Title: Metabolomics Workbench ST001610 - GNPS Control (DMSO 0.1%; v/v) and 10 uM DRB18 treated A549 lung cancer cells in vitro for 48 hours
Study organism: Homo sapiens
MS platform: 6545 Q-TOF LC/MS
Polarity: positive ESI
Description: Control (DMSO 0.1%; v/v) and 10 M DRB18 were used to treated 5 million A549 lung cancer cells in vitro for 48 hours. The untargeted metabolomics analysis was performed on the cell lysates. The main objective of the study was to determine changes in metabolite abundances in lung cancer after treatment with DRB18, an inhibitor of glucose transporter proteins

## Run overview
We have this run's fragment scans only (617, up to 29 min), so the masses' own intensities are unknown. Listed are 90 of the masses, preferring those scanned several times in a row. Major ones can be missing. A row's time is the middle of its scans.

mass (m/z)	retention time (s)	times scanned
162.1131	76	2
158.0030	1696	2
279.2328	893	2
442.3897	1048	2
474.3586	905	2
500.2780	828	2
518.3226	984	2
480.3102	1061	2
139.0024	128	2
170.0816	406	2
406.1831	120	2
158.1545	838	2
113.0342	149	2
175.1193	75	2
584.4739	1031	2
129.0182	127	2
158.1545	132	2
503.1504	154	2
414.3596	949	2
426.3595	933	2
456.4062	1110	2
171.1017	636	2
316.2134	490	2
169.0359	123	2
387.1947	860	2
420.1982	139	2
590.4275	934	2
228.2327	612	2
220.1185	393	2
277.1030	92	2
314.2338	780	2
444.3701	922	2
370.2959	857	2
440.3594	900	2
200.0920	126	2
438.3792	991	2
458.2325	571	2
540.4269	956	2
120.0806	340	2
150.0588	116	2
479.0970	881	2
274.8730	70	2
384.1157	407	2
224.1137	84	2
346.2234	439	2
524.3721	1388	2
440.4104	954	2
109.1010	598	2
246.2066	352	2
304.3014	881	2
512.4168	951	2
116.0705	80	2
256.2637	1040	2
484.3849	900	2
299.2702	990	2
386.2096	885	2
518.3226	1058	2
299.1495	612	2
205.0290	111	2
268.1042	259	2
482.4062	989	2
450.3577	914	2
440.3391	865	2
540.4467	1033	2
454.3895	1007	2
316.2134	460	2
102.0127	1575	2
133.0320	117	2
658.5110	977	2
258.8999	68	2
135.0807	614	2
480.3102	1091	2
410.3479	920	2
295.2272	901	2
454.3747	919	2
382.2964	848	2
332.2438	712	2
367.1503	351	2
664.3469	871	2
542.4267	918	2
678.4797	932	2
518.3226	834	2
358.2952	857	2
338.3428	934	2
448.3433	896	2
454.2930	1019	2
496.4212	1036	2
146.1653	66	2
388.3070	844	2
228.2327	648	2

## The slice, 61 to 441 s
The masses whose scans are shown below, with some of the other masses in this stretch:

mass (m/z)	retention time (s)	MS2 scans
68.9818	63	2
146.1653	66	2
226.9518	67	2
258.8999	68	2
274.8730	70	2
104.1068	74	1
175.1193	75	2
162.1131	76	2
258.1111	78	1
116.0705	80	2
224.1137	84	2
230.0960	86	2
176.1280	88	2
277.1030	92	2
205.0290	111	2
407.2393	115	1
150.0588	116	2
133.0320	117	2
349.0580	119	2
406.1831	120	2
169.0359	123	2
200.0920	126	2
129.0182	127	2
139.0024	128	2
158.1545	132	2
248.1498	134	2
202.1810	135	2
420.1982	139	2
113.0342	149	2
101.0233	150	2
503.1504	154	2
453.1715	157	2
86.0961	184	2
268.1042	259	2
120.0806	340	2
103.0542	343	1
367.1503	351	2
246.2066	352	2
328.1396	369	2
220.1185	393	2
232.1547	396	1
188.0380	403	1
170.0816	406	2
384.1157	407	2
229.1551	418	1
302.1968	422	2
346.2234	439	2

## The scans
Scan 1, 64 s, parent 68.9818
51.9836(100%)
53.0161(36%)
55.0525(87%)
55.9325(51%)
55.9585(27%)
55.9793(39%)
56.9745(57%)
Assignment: Likely inorganic or metal-containing ion. (p = 0.65)

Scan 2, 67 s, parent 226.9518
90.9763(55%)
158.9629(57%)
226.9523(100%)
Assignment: Likely salt cluster ion. (p = 0.97)

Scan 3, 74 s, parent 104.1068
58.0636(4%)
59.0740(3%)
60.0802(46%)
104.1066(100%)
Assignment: Ion formula C5H14NO+; adduct and structure open. (p = 1.00). Likely class: Organonitrogen compounds. Possibly formed in the source.
Fragment ions: 104.1066 C5H14NO+ precursor | 60.0802 C3H10N+ (C2H4O lost)

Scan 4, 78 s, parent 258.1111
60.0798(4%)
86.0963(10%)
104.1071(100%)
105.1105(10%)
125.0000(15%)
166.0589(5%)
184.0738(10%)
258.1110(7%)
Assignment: Glycero-3-phosphocholine, C8H20NO6P, [M+H]+, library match (level 2). SMILES C[N+](C)(C)CCOP(=O)([O-])OCC(O)CO. Compound class: Glycerophospholipids.
Fragment ions: 258.1110 C8H21NO6P+ precursor | 184.0738 C5H15NO4P+ (C3H6O2 lost) | 125.0000 C2H6O4P+ | 104.1071 C5H14NO+ | 86.0963 C5H12N+ | 60.0798 C3H10N+

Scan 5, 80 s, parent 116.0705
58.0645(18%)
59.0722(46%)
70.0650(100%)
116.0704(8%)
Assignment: [M+H]+ of C5H9NO2: Proline, O=C(O)C1CCCN1. (p = 0.90). Likely class: Carboxylic acids and derivatives.
Structure candidates for C5H9NO2 [M+H]+, most likely first: Proline, O=C(O)C1CCCN1: 0.90 | not listed: 0.10
Fragment ions: 116.0704 C5H10NO2+ precursor | 70.0650 C4H8N+ pyrrolinium (proline/pyrrolidine immonium) | 58.0645 C3H8N+ (C2H2O2 lost)

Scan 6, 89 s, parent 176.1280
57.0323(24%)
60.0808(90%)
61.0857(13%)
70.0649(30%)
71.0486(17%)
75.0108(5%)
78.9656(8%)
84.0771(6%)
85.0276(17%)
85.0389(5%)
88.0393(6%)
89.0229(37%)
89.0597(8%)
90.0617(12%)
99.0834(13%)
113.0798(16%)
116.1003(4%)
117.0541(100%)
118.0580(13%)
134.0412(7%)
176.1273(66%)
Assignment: Best ion formula, uncertain: C8H18NO3+. This scan alone may not settle the call. (p = 0.82).
Structure candidates for C8H18NO3 [M]+, most likely first: (3-carboxy-3-methoxypropyl)-trimethylazanium, COC(CC[N+](C)(C)C)C(=O)O: 0.10 | COC(=O)C(O)CC[N+](C)(C)C (in silico): 0.05 | not listed: 0.85
Fragment ions: 176.1273 C8H18NO3+ precursor | 117.0541 C5H9O3+ (C3H9N lost) | 89.0597 C4H9O2+ (C4H9NO lost) | 89.0229 C3H5O3+ (C5H13N lost) | 88.0393 C3H6NO2+ (C5H12O lost) | 85.0276 C4H5O2+ | 71.0486 C4H7O+ | 70.0649 C4H8N+ | 60.0808 C3H10N+

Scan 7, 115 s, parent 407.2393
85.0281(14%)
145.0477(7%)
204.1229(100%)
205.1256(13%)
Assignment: Ion formula C18H35N2O8+; adduct and structure open. (p = 0.98).
Fragment ions: 204.1229 C9H18NO4+ | 85.0281 C4H5O2+

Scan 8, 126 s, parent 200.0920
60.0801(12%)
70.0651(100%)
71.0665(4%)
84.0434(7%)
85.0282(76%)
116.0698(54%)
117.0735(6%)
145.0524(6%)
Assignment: Likely formula C9H13NO4 ([M+H]+, ion C9H14NO4+). (p = 0.94). Likely class: Carboxylic acids and derivatives.
Structure candidates for C9H13NO4 [M+H]+, most likely first: 1-(4-oxobutanoyl)pyrrolidine-2-carboxylic acid, O=CCCC(=O)N1CCCC1C(=O)O: 0.18 | 1-(3-oxobutanoyl)pyrrolidine-2-carboxylic acid, CC(=O)CC(=O)N1CCCC1C(=O)O (in silico): 0.05 | not listed: 0.77
Fragment ions: 116.0698 C5H10NO2+ (C4H4O2 lost) | 85.0282 C4H5O2+ | 84.0434 C4H6NO+ | 70.0651 C4H8N+ | 60.0801 C3H10N+

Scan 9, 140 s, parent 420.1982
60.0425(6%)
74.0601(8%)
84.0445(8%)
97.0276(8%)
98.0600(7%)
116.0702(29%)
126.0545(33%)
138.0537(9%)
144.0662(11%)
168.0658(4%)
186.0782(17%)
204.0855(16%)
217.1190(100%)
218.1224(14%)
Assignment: Likely formula C17H29N3O9 ([M+H]+, ion C17H30N3O9+). (p = 0.98). Likely class: Organooxygen compounds.
Structure candidates for C17H29N3O9 [M+H]+, most likely first: CC(=O)NC1C(OC(C)C(N)C(=O)N2CCCC2C(=O)O)OC(CO)C(O)C1O (in silico): 0.20 | not listed: 0.80
Fragment ions: 217.1190 C9H17N2O4+ | 186.0782 C11H10N2O+• | 168.0658 C8H10NO3+ | 144.0662 C6H10NO3+ | 126.0545 C6H8NO2+ | 116.0702 C5H10NO2+ | 98.0600 C5H8NO+ | 97.0276 C5H5O2+ | 84.0445 C4H6NO+ | 74.0601 C3H8NO+

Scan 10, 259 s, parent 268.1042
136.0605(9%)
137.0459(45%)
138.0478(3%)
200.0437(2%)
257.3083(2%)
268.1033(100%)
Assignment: Likely formula C10H13N5O4 ([M+H]+, ion C10H14N5O4+). (p = 0.97).
Fragment ions: 268.1033 C10H14N5O4+ precursor | 137.0459 C5H5N4O+ | 136.0605 C4H10NO4+

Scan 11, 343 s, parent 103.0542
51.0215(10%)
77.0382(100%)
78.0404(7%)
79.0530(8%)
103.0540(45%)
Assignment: Ion formula C8H7+; adduct and structure open. Possibly formed in the source. (p = 0.96).
Fragment ions: 103.0540 C8H7+ precursor | 77.0382 C6H5+ (C2H2 lost)

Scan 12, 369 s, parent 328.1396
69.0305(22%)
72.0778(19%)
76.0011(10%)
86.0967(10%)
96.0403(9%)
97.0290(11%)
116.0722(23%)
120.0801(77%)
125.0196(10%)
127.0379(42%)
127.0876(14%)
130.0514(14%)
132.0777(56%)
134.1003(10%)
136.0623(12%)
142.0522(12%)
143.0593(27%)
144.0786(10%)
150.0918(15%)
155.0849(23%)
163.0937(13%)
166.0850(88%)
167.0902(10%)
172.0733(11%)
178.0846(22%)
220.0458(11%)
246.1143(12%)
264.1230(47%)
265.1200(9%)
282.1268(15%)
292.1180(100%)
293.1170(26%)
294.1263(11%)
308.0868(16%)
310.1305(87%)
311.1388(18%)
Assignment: Likely formula C15H21NO7 ([M+H]+, ion C15H22NO7+).

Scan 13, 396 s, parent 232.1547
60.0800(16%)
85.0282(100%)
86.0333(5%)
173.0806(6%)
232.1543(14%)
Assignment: [M+H]+ of CAR 4:0, C11H21NO4; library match, given at the level the spectrum supports. Compound class: acylcarnitine.
Fragment ions: 232.1543 C11H22NO4+ precursor | 173.0806 C8H13O4+ (C3H9N lost) | 85.0282 C4H5O2+ | 60.0800 C3H10N+

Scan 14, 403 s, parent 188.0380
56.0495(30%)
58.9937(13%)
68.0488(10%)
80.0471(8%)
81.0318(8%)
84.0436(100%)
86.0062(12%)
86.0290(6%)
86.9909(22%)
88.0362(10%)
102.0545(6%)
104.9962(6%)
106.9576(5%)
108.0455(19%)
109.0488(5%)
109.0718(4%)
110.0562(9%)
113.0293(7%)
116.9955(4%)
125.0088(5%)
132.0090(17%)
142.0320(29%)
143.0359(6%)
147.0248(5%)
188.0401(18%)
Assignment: Ion formula C7H10NO3S+; adduct and structure open. (p = 1.00). Likely class: Carboxylic acids and derivatives.
Structure candidates, most likely first: O=C(O)C1CSC2CCC(=O)N21 as [M+H]+: 0.09 | 4-[[(1R)-1-carboxy-2-sulfanylethyl]amino]but-2-enoic acid, O=C(O)C=CCNC(CS)C(=O)O as [M+H-H2O]+: 0.06 | CC(C(=O)O)C1NC(C(=O)O)CS1 as [M+H-H2O]+ (in silico): 0.05 | not listed: 0.80
Fragment ions: 142.0320 C6H8NOS+ (CH2O2 lost) | 102.0545 C4H8NO2+ (C3H2OS lost) | 86.0062 C3H4NS+ | 84.0436 C4H6NO+ | 68.0488 C4H6N+ | 56.0495 C3H6N+

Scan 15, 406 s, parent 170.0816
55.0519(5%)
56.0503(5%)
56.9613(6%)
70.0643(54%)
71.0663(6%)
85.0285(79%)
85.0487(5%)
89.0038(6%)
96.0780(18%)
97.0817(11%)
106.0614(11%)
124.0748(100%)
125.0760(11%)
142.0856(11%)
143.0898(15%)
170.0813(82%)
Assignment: Ion formula C8H12NO3+; adduct and structure open. This scan alone may not settle the call. (p = 0.98).
Structure candidates for C8H11NO3 [M+H]+, most likely first: CC1OC(=O)C2CCCN2C1=O: 0.12 | not listed: 0.88
Fragment ions: 170.0813 C8H12NO3+ precursor | 142.0856 C7H12NO2+ (CO lost) | 124.0748 C7H10NO+ (CH2O2 lost) | 85.0285 C4H5O2+ (C4H7NO lost) | 70.0643 C4H8N+ | 56.0503 C3H6N+

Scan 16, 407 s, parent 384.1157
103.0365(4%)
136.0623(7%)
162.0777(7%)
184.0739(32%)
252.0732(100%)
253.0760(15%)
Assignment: [M+H]+ of C14H17N5O8. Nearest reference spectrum S-N6-succinyladenosine, O=C(O)CC(Nc1ncnc2c1ncn2C1OC(CO)C(O)C1O)C(=O)O; the fit is partial, so an isomer is as likely.
Fragment ions: 252.0732 C9H10N5O4+ | 162.0777 C7H8N5+ | 136.0623 C5H6N5+

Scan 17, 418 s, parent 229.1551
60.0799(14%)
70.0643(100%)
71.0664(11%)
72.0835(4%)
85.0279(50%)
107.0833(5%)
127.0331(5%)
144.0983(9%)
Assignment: Best ion formula, uncertain: C11H21N2O3+. This spectrum alone may not be enough to confirm it. (p = 0.78).
Fragment ions: 85.0279 C4H5O2+ | 70.0643 C4H8N+ | 60.0799 C3H10N+

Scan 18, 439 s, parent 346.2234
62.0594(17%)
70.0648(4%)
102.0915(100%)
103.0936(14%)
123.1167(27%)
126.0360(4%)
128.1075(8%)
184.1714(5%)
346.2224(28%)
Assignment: Likely formula C17H31NO6 ([M+H]+, ion C17H32NO6+). (p = 0.96).
Structure candidates for C17H31NO6 [M+H]+, most likely first: CC1(C)CC(OC(=O)CCC(=O)OCCO)CC(C)(C)N1CCO (in silico): 0.16 | CC1(C)CC(OCCOC(=O)CCC(=O)O)CC(C)(C)N1CCO (in silico): 0.05 | not listed: 0.79
Fragment ions: 346.2224 C17H32NO6+ precursor | 128.1075 C7H14NO+ | 123.1167 C9H15+ | 102.0915 C5H12NO+ | 70.0648 C4H8N+ | 62.0594 C2H8NO+

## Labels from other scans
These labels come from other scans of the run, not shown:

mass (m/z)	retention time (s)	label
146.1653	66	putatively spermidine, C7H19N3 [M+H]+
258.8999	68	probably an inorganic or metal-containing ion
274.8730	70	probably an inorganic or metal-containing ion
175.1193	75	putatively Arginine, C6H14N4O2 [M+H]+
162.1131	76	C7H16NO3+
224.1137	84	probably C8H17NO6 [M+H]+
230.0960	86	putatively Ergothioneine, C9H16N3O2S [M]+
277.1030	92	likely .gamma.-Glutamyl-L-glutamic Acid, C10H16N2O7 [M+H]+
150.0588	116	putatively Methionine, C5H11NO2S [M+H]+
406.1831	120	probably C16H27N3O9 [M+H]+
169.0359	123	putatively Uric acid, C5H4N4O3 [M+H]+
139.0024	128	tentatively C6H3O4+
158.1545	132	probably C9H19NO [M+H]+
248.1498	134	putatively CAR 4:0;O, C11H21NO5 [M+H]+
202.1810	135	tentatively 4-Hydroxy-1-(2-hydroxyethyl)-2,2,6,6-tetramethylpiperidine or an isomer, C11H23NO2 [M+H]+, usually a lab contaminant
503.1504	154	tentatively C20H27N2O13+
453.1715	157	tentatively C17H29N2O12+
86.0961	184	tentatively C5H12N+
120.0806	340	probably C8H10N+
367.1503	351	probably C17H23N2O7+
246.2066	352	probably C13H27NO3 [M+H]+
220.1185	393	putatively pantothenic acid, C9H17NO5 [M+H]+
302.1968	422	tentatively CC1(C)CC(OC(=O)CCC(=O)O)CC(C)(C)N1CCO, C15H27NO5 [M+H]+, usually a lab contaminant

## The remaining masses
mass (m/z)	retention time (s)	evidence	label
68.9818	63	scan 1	probably an inorganic or metal-containing ion
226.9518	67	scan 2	probably a salt cluster ion
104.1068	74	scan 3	C5H14NO+
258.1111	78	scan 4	putatively Glycero-3-phosphocholine, C8H20NO6P [M+H]+
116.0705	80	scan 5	Proline, C5H9NO2 [M+H]+
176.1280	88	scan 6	tentatively C8H18NO3+
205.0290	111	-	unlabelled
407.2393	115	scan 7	C18H35N2O8+
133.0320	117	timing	probably [M+H-NH3]+ of the molecule that gives 150.0588 (putatively Methionine)
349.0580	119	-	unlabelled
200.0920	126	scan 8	probably C9H13NO4 [M+H]+
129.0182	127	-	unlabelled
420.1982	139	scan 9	probably C17H29N3O9 [M+H]+
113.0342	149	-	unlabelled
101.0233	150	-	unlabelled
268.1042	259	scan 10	probably C10H13N5O4 [M+H]+
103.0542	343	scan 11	probably C8H7+
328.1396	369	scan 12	probably C15H21NO7 [M+H]+
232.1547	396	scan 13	putatively CAR 4:0, C11H21NO4 [M+H]+
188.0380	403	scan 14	C7H10NO3S+
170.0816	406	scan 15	probably C8H12NO3+
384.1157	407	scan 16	tentatively S-N6-succinyladenosine or an isomer, C14H17N5O8 [M+H]+
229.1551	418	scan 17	tentatively C11H21N2O3+
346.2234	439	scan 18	probably C17H31NO6 [M+H]+

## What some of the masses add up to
- At 116 s, 2 masses probably come from one molecule, putatively Methionine (C5H11NO2S): 150.0588 [M+H]+ and 133.0320 [M+H-NH3]+.